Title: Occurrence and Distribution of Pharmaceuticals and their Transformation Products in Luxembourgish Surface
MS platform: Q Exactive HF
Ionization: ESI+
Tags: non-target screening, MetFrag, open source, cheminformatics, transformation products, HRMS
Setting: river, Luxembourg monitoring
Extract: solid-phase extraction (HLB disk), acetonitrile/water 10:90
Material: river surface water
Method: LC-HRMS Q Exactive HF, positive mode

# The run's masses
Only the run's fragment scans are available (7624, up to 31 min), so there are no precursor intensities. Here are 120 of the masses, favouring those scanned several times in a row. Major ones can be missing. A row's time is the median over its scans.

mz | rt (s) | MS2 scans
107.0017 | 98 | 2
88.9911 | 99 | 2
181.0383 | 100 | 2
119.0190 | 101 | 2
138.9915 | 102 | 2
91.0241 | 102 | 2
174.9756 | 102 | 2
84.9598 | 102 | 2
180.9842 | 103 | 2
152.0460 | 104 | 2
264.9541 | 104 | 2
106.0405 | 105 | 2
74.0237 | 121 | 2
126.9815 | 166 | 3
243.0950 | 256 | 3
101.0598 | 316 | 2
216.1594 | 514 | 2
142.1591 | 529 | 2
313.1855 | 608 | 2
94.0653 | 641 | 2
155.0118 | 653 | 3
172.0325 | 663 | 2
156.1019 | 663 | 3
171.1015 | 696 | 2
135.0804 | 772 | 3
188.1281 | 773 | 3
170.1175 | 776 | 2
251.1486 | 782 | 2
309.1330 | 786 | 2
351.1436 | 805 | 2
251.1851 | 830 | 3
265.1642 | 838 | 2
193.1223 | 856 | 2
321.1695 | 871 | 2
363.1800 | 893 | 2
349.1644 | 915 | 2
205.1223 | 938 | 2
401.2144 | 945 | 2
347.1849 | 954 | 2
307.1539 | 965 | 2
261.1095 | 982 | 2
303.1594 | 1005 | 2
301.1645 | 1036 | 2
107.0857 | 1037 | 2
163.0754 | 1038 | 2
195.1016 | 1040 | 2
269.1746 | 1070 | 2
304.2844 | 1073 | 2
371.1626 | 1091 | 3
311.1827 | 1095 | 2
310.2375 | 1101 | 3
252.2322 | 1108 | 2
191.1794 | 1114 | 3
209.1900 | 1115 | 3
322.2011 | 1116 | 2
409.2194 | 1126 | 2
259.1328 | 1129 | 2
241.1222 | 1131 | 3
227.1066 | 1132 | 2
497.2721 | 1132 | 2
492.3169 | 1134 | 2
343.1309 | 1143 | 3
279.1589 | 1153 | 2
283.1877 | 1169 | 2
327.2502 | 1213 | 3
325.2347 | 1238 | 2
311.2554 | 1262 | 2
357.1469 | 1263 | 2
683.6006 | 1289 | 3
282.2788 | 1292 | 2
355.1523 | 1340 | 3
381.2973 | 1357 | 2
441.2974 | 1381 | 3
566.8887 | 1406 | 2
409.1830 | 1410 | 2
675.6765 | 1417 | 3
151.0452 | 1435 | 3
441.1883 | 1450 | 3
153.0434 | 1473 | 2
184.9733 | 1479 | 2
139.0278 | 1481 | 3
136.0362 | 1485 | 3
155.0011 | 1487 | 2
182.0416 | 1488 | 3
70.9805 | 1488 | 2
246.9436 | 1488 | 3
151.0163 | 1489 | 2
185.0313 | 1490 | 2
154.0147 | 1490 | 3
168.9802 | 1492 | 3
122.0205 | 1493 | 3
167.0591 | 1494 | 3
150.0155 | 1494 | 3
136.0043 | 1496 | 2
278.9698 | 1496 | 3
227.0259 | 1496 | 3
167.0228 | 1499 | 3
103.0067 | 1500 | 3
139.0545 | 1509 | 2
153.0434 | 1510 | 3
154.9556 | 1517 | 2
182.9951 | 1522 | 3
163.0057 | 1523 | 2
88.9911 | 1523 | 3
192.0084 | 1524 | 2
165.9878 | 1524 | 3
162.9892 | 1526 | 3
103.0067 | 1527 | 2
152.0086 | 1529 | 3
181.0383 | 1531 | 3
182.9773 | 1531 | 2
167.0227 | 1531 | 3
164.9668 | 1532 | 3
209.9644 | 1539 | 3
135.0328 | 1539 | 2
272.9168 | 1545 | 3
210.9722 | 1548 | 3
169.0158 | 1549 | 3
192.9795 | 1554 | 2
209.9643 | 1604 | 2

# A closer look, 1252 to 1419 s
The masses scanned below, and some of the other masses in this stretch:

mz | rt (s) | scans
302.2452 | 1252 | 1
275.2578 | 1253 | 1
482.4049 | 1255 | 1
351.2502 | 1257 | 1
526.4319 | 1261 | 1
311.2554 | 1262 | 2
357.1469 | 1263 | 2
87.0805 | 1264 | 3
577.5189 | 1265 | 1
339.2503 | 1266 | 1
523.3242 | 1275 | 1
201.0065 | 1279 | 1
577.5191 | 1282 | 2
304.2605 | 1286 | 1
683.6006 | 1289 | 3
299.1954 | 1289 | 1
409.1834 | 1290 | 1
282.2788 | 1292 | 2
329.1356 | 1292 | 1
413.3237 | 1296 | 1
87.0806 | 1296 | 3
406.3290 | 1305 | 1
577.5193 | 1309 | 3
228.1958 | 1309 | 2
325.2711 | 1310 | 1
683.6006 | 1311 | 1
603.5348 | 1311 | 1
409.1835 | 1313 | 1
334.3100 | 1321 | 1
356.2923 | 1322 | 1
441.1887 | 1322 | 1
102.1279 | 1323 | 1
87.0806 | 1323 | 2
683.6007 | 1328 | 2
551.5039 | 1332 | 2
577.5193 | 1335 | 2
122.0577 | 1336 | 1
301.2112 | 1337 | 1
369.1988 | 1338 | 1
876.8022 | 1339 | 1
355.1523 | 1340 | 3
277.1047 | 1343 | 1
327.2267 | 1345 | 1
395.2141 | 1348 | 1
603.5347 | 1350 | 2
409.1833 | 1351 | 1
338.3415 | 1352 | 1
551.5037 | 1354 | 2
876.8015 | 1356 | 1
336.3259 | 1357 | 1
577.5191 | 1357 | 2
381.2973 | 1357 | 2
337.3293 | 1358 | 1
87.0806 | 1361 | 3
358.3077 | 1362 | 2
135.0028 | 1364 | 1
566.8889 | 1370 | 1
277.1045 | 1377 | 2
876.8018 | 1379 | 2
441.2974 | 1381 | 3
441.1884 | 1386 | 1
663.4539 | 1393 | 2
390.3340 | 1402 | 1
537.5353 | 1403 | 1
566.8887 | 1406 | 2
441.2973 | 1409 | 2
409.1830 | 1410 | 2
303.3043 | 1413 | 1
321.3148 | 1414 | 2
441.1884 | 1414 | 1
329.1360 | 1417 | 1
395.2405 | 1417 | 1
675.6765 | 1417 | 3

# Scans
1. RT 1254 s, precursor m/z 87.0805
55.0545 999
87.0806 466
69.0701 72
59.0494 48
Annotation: Ion C5H11O+, likely [M+H]+ of C5H10O; structure open. (p = 1.00). Class: Organooxygen compounds.
Structure candidates for C5H10O [M+H]+, most likely first:
Pentanal, CCCCC=O 0.06
2-Pentanone, CCCC(C)=O 0.05
Isovaleraldehyde, CC(C)CC=O 0.05
other 0.84
Peak formulas, by exact mass:
55.0545: C4H7+ (CH4O lost)
59.0494: C3H7O+ (C2H4 lost)
69.0701: C5H9+ (H2O lost)
87.0806: C5H11O+ precursor

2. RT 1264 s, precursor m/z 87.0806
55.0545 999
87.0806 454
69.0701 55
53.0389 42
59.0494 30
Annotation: Ion C5H11O+, likely [M+H]+ of C5H10O; structure open. (p = 1.00). Class: Organooxygen compounds.
Structure candidates for C5H10O [M+H]+, most likely first:
Pentanal, CCCCC=O 0.06
2-Pentanone, CCCC(C)=O 0.05
Isovaleraldehyde, CC(C)CC=O 0.05
other 0.84
Peak formulas, by exact mass:
53.0389: C4H5+
55.0545: C4H7+ (CH4O lost)
69.0701: C5H9+ (H2O lost)
87.0806: C5H11O+ precursor

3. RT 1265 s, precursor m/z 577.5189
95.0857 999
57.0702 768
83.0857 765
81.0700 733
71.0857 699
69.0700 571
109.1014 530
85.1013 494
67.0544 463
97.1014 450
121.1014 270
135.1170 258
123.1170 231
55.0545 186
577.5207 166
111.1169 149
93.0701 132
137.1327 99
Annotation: Composition C37H69O4+; not identified further. (p = 1.00). Class: Glycerolipids.
Peak formulas, by exact mass:
55.0545: C4H7+
57.0702: C4H9+
67.0544: C5H7+
69.0700: C5H9+
71.0857: C5H11+
81.0700: C6H9+
83.0857: C6H11+
85.1013: C6H13+
93.0701: C7H9+
95.0857: C7H11+
97.1014: C7H13+
109.1014: C8H13+
111.1169: C8H15+
121.1014: C9H13+
123.1170: C9H15+
135.1170: C10H15+
137.1327: C10H17+
577.5207: C37H69O4+ precursor

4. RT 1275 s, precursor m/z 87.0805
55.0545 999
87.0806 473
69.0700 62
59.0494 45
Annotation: Ion C5H11O+, likely [M+H]+ of C5H10O; structure open. (p = 1.00). Class: Organooxygen compounds.
Structure candidates for C5H10O [M+H]+, most likely first:
Pentanal, CCCCC=O 0.06
2-Pentanone, CCCC(C)=O 0.05
Isovaleraldehyde, CC(C)CC=O 0.05
other 0.84
Peak formulas, by exact mass:
55.0545: C4H7+ (CH4O lost)
59.0494: C3H7O+ (C2H4 lost)
69.0700: C5H9+ (H2O lost)
87.0806: C5H11O+ precursor

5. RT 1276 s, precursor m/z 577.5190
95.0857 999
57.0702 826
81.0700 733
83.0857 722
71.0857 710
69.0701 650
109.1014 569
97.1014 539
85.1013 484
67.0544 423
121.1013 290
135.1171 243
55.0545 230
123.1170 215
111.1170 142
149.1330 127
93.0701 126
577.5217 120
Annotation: Composition C37H69O4+; not identified further. (p = 1.00). Class: Glycerolipids.
Peak formulas, by exact mass:
55.0545: C4H7+
57.0702: C4H9+
67.0544: C5H7+
69.0701: C5H9+
71.0857: C5H11+
81.0700: C6H9+
83.0857: C6H11+
85.1013: C6H13+
93.0701: C7H9+
95.0857: C7H11+
97.1014: C7H13+
109.1014: C8H13+
111.1170: C8H15+
121.1013: C9H13+
123.1170: C9H15+
135.1171: C10H15+
149.1330: C11H17+
577.5217: C37H69O4+ precursor

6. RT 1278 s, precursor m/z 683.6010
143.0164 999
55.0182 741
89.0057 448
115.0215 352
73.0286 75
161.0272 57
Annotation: Low-mass fragments fit 73.0286 C3H5O2+, 55.0182 C3H3O+. Ranked ion formulas (unconfirmed): C42H83O4S+, score 0.32. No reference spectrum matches.

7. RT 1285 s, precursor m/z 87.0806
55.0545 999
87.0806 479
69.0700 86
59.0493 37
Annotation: Ion C5H11O+, likely [M+H]+ of C5H10O; structure open. (p = 1.00). Class: Organooxygen compounds.
Structure candidates for C5H10O [M+H]+, most likely first:
Pentanal, CCCCC=O 0.06
2-Pentanone, CCCC(C)=O 0.05
Isovaleraldehyde, CC(C)CC=O 0.05
other 0.84
Peak formulas, by exact mass:
55.0545: C4H7+ (CH4O lost)
69.0700: C5H9+ (H2O lost)
87.0806: C5H11O+ precursor

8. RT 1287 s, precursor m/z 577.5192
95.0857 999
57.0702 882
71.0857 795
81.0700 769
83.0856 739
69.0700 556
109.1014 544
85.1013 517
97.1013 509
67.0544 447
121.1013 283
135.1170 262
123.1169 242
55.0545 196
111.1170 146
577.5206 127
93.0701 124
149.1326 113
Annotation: Composition C37H69O4+; not identified further. (p = 1.00). Class: Glycerolipids.
Peak formulas, by exact mass:
55.0545: C4H7+
57.0702: C4H9+
67.0544: C5H7+
69.0700: C5H9+
71.0857: C5H11+
81.0700: C6H9+
83.0856: C6H11+
85.1013: C6H13+
93.0701: C7H9+
95.0857: C7H11+
97.1013: C7H13+
109.1014: C8H13+
111.1170: C8H15+
121.1013: C9H13+
123.1169: C9H15+
135.1170: C10H15+
149.1326: C11H17+
577.5206: C37H69O4+ precursor

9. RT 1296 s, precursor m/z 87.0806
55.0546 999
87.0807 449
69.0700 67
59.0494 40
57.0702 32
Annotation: Ion C5H11O+, likely [M+H]+ of C5H10O; structure open. (p = 1.00). Class: Organooxygen compounds.
Structure candidates for C5H10O [M+H]+, most likely first:
Pentanal, CCCCC=O 0.06
2-Pentanone, CCCC(C)=O 0.05
Isovaleraldehyde, CC(C)CC=O 0.05
other 0.84
Peak formulas, by exact mass:
55.0546: C4H7+ (CH4O lost)
69.0700: C5H9+ (H2O lost)
87.0807: C5H11O+ precursor

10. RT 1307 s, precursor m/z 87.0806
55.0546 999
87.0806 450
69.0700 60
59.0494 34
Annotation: Ion C5H11O+, likely [M+H]+ of C5H10O; structure open. (p = 1.00). Class: Organooxygen compounds.
Structure candidates for C5H10O [M+H]+, most likely first:
Pentanal, CCCCC=O 0.06
2-Pentanone, CCCC(C)=O 0.05
Isovaleraldehyde, CC(C)CC=O 0.05
other 0.84
Peak formulas, by exact mass:
55.0546: C4H7+ (CH4O lost)
69.0700: C5H9+ (H2O lost)
87.0806: C5H11O+ precursor

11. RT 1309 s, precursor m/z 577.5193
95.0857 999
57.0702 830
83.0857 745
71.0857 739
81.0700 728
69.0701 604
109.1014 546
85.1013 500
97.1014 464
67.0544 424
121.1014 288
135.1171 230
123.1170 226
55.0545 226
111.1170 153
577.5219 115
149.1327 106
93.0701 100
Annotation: Composition C37H69O4+; not identified further. (p = 1.00). Class: Glycerolipids.
Peak formulas, by exact mass:
55.0545: C4H7+
57.0702: C4H9+
67.0544: C5H7+
69.0701: C5H9+
71.0857: C5H11+
81.0700: C6H9+
83.0857: C6H11+
85.1013: C6H13+
93.0701: C7H9+
95.0857: C7H11+
97.1014: C7H13+
109.1014: C8H13+
111.1170: C8H15+
121.1014: C9H13+
123.1170: C9H15+
135.1171: C10H15+
149.1327: C11H17+
577.5219: C37H69O4+ precursor

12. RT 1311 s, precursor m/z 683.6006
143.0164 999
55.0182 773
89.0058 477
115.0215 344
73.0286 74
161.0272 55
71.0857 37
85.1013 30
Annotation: Low-mass fragments fit 73.0286 C3H5O2+, 55.0182 C3H3O+. Ranked ion formulas (unconfirmed): C42H83O4S+, score 0.35. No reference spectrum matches.

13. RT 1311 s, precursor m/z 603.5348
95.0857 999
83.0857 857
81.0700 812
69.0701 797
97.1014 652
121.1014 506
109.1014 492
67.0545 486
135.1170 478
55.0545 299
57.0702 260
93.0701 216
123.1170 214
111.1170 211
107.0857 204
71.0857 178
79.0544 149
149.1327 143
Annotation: Composition C39H71O4+; not identified further. (p = 1.00). Class: Glycerolipids.
Peak formulas, by exact mass:
55.0545: C4H7+
57.0702: C4H9+
67.0545: C5H7+
69.0701: C5H9+
71.0857: C5H11+
79.0544: C6H7+
81.0700: C6H9+
83.0857: C6H11+
93.0701: C7H9+
95.0857: C7H11+
97.1014: C7H13+
107.0857: C8H11+
109.1014: C8H13+
111.1170: C8H15+
121.1014: C9H13+
123.1170: C9H15+
135.1170: C10H15+
149.1327: C11H17+

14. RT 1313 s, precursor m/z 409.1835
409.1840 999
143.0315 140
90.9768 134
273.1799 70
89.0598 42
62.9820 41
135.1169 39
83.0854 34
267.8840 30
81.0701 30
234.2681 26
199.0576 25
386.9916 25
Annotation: Ion formula probably C19H30NaO8+.

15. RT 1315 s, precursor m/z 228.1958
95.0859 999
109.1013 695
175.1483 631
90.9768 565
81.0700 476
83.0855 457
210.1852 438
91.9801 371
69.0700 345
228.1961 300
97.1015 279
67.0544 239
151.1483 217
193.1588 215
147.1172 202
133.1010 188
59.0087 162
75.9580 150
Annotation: Ion C13H26NO2+, likely [M+H]+ of C13H25NO2; structure open. (p = 0.81).
Peak formulas, by exact mass:
67.0544: C5H7+ (C8H19NO2 lost)
69.0700: C5H9+ (C8H17NO2 lost)
81.0700: C6H9+ (C7H17NO2 lost)
83.0855: C6H11+ (C7H15NO2 lost)
95.0859: C7H11+ (C6H15NO2 lost)
97.1015: C7H13+ (C6H13NO2 lost)
109.1013: C8H13+ (C5H13NO2 lost)
133.1010: C10H13+
147.1172: C11H15+
151.1483: C11H19+ (C2H7NO2 lost)
175.1483: C13H19+ (2 H2O + NH3 lost)
193.1588: C13H21O+ (H2O + NH3 lost)
210.1852: C13H24NO+ (H2O lost)
228.1961: C13H26NO2+ precursor

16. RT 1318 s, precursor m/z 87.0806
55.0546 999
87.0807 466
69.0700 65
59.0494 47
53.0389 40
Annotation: Ion C5H11O+, likely [M+H]+ of C5H10O; structure open. (p = 1.00). Class: Organooxygen compounds.
Structure candidates for C5H10O [M+H]+, most likely first:
Pentanal, CCCCC=O 0.06
2-Pentanone, CCCC(C)=O 0.05
Isovaleraldehyde, CC(C)CC=O 0.05
other 0.84
Peak formulas, by exact mass:
55.0546: C4H7+ (CH4O lost)
59.0494: C3H7O+ (C2H4 lost)
69.0700: C5H9+ (H2O lost)
87.0807: C5H11O+ precursor

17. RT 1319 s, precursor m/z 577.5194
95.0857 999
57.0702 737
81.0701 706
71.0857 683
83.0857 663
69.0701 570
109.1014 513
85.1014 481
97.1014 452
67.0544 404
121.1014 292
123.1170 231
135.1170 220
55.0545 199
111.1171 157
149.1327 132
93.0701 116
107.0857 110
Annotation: Composition C37H69O4+; not identified further. (p = 1.00). Class: Glycerolipids.
Peak formulas, by exact mass:
55.0545: C4H7+
57.0702: C4H9+
67.0544: C5H7+
69.0701: C5H9+
71.0857: C5H11+
81.0701: C6H9+
83.0857: C6H11+
85.1014: C6H13+
93.0701: C7H9+
95.0857: C7H11+
97.1014: C7H13+
107.0857: C8H11+
109.1014: C8H13+
111.1171: C8H15+
121.1014: C9H13+
123.1170: C9H15+
135.1170: C10H15+
149.1327: C11H17+

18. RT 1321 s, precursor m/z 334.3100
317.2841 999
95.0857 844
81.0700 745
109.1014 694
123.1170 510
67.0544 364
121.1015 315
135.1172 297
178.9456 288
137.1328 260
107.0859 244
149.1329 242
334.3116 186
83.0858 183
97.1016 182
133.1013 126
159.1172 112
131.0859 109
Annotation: Composition C22H40NO+; not identified further. (p = 1.00).
Peak formulas, by exact mass:
67.0544: C5H7+
81.0700: C6H9+
83.0858: C6H11+
95.0857: C7H11+
97.1016: C7H13+
107.0859: C8H11+
109.1014: C8H13+
121.1015: C9H13+
123.1170: C9H15+
131.0859: C10H11+
133.1013: C10H13+
135.1172: C10H15+ (C12H25NO lost)
137.1328: C10H17+ (C12H23NO lost)
149.1329: C11H17+ (C11H23NO lost)
159.1172: C12H15+
317.2841: C22H37O+ (NH3 lost)
334.3116: C22H40NO+ precursor

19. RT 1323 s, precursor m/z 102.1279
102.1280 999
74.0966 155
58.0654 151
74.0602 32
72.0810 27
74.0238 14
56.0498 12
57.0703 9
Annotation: Composition C6H16N+; not identified further. (p = 1.00). Class: Organonitrogen compounds.
Peak formulas, by exact mass:
57.0703: C4H9+ (C2H7N lost)
58.0654: C3H8N+ (C3H8 lost)
72.0810: C4H10N+ (C2H6 lost)
74.0966: C4H12N+ (C2H4 lost)
102.1280: C6H16N+ precursor

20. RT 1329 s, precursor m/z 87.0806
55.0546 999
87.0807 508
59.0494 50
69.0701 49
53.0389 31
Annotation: Ion C5H11O+, likely [M+H]+ of C5H10O; structure open. (p = 1.00). Class: Organooxygen compounds.
Structure candidates for C5H10O [M+H]+, most likely first:
Pentanal, CCCCC=O 0.06
2-Pentanone, CCCC(C)=O 0.05
Isovaleraldehyde, CC(C)CC=O 0.05
other 0.84
Peak formulas, by exact mass:
55.0546: C4H7+ (CH4O lost)
59.0494: C3H7O+ (C2H4 lost)
69.0701: C5H9+ (H2O lost)
87.0807: C5H11O+ precursor

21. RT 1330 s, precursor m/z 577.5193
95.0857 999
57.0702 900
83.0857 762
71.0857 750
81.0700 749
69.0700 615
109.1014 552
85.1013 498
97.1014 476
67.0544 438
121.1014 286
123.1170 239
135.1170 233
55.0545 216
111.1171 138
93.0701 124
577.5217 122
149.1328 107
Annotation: Composition C37H69O4+; not identified further. (p = 1.00). Class: Glycerolipids.
Peak formulas, by exact mass:
55.0545: C4H7+
57.0702: C4H9+
67.0544: C5H7+
69.0700: C5H9+
71.0857: C5H11+
81.0700: C6H9+
83.0857: C6H11+
85.1013: C6H13+
93.0701: C7H9+
95.0857: C7H11+
97.1014: C7H13+
109.1014: C8H13+
111.1171: C8H15+
121.1014: C9H13+
123.1170: C9H15+
135.1170: C10H15+
149.1328: C11H17+
577.5217: C37H69O4+ precursor

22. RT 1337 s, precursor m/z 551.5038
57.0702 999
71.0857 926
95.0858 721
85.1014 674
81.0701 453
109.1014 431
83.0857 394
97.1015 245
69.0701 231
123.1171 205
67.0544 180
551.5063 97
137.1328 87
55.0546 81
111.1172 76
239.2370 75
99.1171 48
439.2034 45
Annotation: Composition C35H67O4+; not identified further. (p = 1.00). Class: Glycerolipids.
Peak formulas, by exact mass:
55.0546: C4H7+
57.0702: C4H9+
67.0544: C5H7+
69.0701: C5H9+
71.0857: C5H11+
81.0701: C6H9+
83.0857: C6H11+
85.1014: C6H13+
95.0858: C7H11+
97.1015: C7H13+
99.1171: C7H15+
109.1014: C8H13+
111.1172: C8H15+
123.1171: C9H15+
137.1328: C10H17+
239.2370: C16H31O+
551.5063: C35H67O4+ precursor

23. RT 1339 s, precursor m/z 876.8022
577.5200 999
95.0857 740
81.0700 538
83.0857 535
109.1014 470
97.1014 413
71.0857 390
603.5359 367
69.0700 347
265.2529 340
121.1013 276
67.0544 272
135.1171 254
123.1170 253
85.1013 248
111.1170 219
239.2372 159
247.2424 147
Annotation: Lipid: TG 52:2 (C55H102O6, [M+NH4]+).
Peak formulas, by exact mass:
67.0544: C5H7+
69.0700: C5H9+
71.0857: C5H11+
81.0700: C6H9+
83.0857: C6H11+
85.1013: C6H13+
95.0857: C7H11+
97.1014: C7H13+
109.1014: C8H13+
111.1170: C8H15+
121.1013: C9H13+
123.1170: C9H15+
135.1171: C10H15+
239.2372: C16H31O+
247.2424: C18H31+
265.2529: C18H33O+
577.5200: C37H69O4+
603.5359: C39H71O4+

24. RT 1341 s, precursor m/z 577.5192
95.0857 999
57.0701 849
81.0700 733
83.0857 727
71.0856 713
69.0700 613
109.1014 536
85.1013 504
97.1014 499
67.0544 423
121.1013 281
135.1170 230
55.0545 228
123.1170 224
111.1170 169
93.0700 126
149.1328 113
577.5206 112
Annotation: Composition C37H69O4+; not identified further. (p = 1.00). Class: Glycerolipids.
Peak formulas, by exact mass:
55.0545: C4H7+
57.0701: C4H9+
67.0544: C5H7+
69.0700: C5H9+
71.0856: C5H11+
81.0700: C6H9+
83.0857: C6H11+
85.1013: C6H13+
93.0700: C7H9+
95.0857: C7H11+
97.1014: C7H13+
109.1014: C8H13+
111.1170: C8H15+
121.1013: C9H13+
123.1170: C9H15+
135.1170: C10H15+
149.1328: C11H17+
577.5206: C37H69O4+ precursor

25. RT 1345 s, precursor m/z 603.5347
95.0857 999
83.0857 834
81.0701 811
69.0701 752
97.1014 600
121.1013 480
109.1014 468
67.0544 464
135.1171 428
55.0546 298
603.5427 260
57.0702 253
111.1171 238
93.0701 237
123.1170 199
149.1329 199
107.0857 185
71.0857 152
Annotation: Composition C39H71O4+; not identified further. (p = 1.00). Class: Glycerolipids.
Peak formulas, by exact mass:
55.0546: C4H7+
57.0702: C4H9+
67.0544: C5H7+
69.0701: C5H9+
71.0857: C5H11+
81.0701: C6H9+
83.0857: C6H11+
93.0701: C7H9+
95.0857: C7H11+
97.1014: C7H13+
107.0857: C8H11+
109.1014: C8H13+
111.1171: C8H15+
121.1013: C9H13+
123.1170: C9H15+
135.1171: C10H15+
149.1329: C11H17+
603.5427: C39H71O4+ precursor

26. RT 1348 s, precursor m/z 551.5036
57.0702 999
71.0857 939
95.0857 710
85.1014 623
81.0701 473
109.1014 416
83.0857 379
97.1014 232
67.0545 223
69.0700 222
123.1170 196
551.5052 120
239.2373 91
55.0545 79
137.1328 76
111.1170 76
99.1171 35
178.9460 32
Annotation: Composition C35H67O4+; not identified further. (p = 1.00). Class: Glycerolipids.
Peak formulas, by exact mass:
55.0545: C4H7+
57.0702: C4H9+
67.0545: C5H7+
69.0700: C5H9+
71.0857: C5H11+
81.0701: C6H9+
83.0857: C6H11+
85.1014: C6H13+
95.0857: C7H11+
97.1014: C7H13+
109.1014: C8H13+
111.1170: C8H15+
123.1170: C9H15+
137.1328: C10H17+
239.2373: C16H31O+
551.5052: C35H67O4+ precursor

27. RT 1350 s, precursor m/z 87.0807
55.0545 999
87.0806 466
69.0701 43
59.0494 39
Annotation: Ion C5H11O+, likely [M+H]+ of C5H10O; structure open. (p = 1.00). Class: Organooxygen compounds.
Structure candidates for C5H10O [M+H]+, most likely first:
Pentanal, CCCCC=O 0.06
2-Pentanone, CCCC(C)=O 0.05
Isovaleraldehyde, CC(C)CC=O 0.05
other 0.84
Peak formulas, by exact mass:
55.0545: C4H7+ (CH4O lost)
69.0701: C5H9+ (H2O lost)
87.0806: C5H11O+ precursor

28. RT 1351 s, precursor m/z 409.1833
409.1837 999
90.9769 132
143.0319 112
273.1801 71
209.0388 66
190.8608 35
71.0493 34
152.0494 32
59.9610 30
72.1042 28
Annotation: Ion formula probably C19H30NaO8+.

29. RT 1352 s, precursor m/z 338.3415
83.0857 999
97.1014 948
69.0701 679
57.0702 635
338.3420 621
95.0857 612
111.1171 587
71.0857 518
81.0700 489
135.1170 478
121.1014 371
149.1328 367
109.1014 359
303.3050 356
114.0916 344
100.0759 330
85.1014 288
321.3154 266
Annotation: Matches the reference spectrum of FA 22:1 amide: C22H43NO, ion [M+H]+. Belongs to fatty acid amide.
Peak formulas, by exact mass:
57.0702: C4H9+
69.0701: C5H9+
71.0857: C5H11+
81.0700: C6H9+
83.0857: C6H11+
85.1014: C6H13+
95.0857: C7H11+
97.1014: C7H13+
100.0759: C5H10NO+
109.1014: C8H13+
111.1171: C8H15+
114.0916: C6H12NO+
121.1014: C9H13+
135.1170: C10H15+
149.1328: C11H17+
303.3050: C22H39+ (H2O + NH3 lost)
321.3154: C22H41O+ (NH3 lost)
338.3420: C22H44NO+ precursor

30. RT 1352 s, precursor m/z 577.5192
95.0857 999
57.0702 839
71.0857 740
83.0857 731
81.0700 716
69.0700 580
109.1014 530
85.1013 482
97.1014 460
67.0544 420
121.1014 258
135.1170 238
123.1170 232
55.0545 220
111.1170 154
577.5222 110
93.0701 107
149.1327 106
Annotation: Composition C37H69O4+; not identified further. (p = 1.00). Class: Glycerolipids.
Peak formulas, by exact mass:
55.0545: C4H7+
57.0702: C4H9+
67.0544: C5H7+
69.0700: C5H9+
71.0857: C5H11+
81.0700: C6H9+
83.0857: C6H11+
85.1013: C6H13+
93.0701: C7H9+
95.0857: C7H11+
97.1014: C7H13+
109.1014: C8H13+
111.1170: C8H15+
121.1014: C9H13+
123.1170: C9H15+
135.1170: C10H15+
149.1327: C11H17+
577.5222: C37H69O4+ precursor

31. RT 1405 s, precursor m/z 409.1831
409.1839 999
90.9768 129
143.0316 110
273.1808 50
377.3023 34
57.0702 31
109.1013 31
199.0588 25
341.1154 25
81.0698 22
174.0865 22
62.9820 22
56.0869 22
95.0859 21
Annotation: Low-mass fragments fit 109.1013 C8H13+, 95.0859 C7H11+, 81.0698 C6H9+, 57.0702 C4H9+. No confident formula. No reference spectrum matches.

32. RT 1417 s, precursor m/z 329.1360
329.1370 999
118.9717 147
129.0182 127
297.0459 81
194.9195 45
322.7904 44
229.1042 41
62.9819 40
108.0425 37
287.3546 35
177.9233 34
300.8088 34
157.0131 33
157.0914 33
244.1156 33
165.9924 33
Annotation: Ion formula probably C17H22NaO5+. A better scan would help confirm this.

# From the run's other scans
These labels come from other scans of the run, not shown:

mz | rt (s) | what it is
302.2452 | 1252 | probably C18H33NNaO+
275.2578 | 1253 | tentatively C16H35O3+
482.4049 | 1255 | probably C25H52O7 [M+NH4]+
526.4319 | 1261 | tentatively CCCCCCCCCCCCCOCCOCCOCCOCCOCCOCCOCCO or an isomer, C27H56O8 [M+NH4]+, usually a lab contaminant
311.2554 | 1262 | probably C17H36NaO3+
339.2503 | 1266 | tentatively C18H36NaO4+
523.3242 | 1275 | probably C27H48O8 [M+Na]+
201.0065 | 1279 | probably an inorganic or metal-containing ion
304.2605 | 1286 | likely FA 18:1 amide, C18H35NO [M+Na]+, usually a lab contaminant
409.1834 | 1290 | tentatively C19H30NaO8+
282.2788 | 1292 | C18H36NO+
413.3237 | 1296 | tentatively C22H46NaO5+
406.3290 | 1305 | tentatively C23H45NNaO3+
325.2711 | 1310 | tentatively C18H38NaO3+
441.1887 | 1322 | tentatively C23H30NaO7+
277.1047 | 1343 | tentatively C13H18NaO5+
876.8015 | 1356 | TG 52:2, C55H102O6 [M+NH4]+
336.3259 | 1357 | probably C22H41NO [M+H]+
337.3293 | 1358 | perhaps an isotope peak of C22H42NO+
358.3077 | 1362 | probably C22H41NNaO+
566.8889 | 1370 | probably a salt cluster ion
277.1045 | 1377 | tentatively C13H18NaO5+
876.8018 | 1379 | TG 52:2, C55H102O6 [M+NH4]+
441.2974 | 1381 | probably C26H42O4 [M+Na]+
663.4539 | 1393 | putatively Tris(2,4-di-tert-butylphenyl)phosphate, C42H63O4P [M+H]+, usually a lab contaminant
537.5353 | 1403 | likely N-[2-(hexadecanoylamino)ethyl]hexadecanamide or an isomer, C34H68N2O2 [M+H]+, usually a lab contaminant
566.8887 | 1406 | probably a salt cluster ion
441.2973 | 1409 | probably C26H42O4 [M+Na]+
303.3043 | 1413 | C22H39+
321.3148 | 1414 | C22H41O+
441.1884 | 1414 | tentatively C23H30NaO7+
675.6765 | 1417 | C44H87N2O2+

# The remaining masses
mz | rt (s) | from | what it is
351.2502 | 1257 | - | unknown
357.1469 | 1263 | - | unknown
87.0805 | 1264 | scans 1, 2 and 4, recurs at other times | probably C5H10O [M+H]+ (perhaps background, or a peak's tail)
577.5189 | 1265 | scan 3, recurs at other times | C37H69O4+ (perhaps background, or a peak's tail)
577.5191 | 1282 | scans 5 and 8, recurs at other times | C37H69O4+ (perhaps background, or a peak's tail)
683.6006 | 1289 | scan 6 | unknown
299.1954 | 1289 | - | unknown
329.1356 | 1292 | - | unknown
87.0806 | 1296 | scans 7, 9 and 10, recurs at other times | probably C5H10O [M+H]+ (perhaps background, or a peak's tail)
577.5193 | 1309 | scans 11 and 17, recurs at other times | C37H69O4+ (perhaps background, or a peak's tail)
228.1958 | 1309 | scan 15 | probably C13H25NO2 [M+H]+
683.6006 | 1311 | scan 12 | unknown
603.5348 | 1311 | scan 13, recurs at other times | C39H71O4+ (perhaps background, or a peak's tail)
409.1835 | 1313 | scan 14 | tentatively C19H30NaO8+
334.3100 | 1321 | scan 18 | C22H40NO+
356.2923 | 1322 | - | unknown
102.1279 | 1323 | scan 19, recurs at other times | C6H16N+ (perhaps background, or a peak's tail)
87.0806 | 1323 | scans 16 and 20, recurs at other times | probably C5H10O [M+H]+ (perhaps background, or a peak's tail)
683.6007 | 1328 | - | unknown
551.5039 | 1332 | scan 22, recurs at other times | C35H67O4+ (perhaps background, or a peak's tail)
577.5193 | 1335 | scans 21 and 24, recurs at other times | C37H69O4+ (perhaps background, or a peak's tail)
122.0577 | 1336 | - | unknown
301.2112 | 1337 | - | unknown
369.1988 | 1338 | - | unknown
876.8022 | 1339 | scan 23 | TG 52:2, C55H102O6 [M+NH4]+
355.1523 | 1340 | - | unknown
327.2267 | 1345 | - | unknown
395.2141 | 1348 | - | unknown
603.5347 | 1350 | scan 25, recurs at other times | C39H71O4+ (perhaps background, or a peak's tail)
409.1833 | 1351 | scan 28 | tentatively C19H30NaO8+
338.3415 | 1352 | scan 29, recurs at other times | putatively FA 22:1 amide, C22H43NO [M+H]+, usually a lab contaminant (perhaps background, or a peak's tail)
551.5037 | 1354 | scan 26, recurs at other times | C35H67O4+ (perhaps background, or a peak's tail)
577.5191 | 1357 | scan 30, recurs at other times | C37H69O4+ (perhaps background, or a peak's tail)
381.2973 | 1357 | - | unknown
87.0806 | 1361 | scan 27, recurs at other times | probably C5H10O [M+H]+ (perhaps background, or a peak's tail)
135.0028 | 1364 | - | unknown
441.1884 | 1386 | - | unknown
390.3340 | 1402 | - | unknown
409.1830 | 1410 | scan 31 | unknown
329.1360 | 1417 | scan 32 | tentatively C17H22NaO5+
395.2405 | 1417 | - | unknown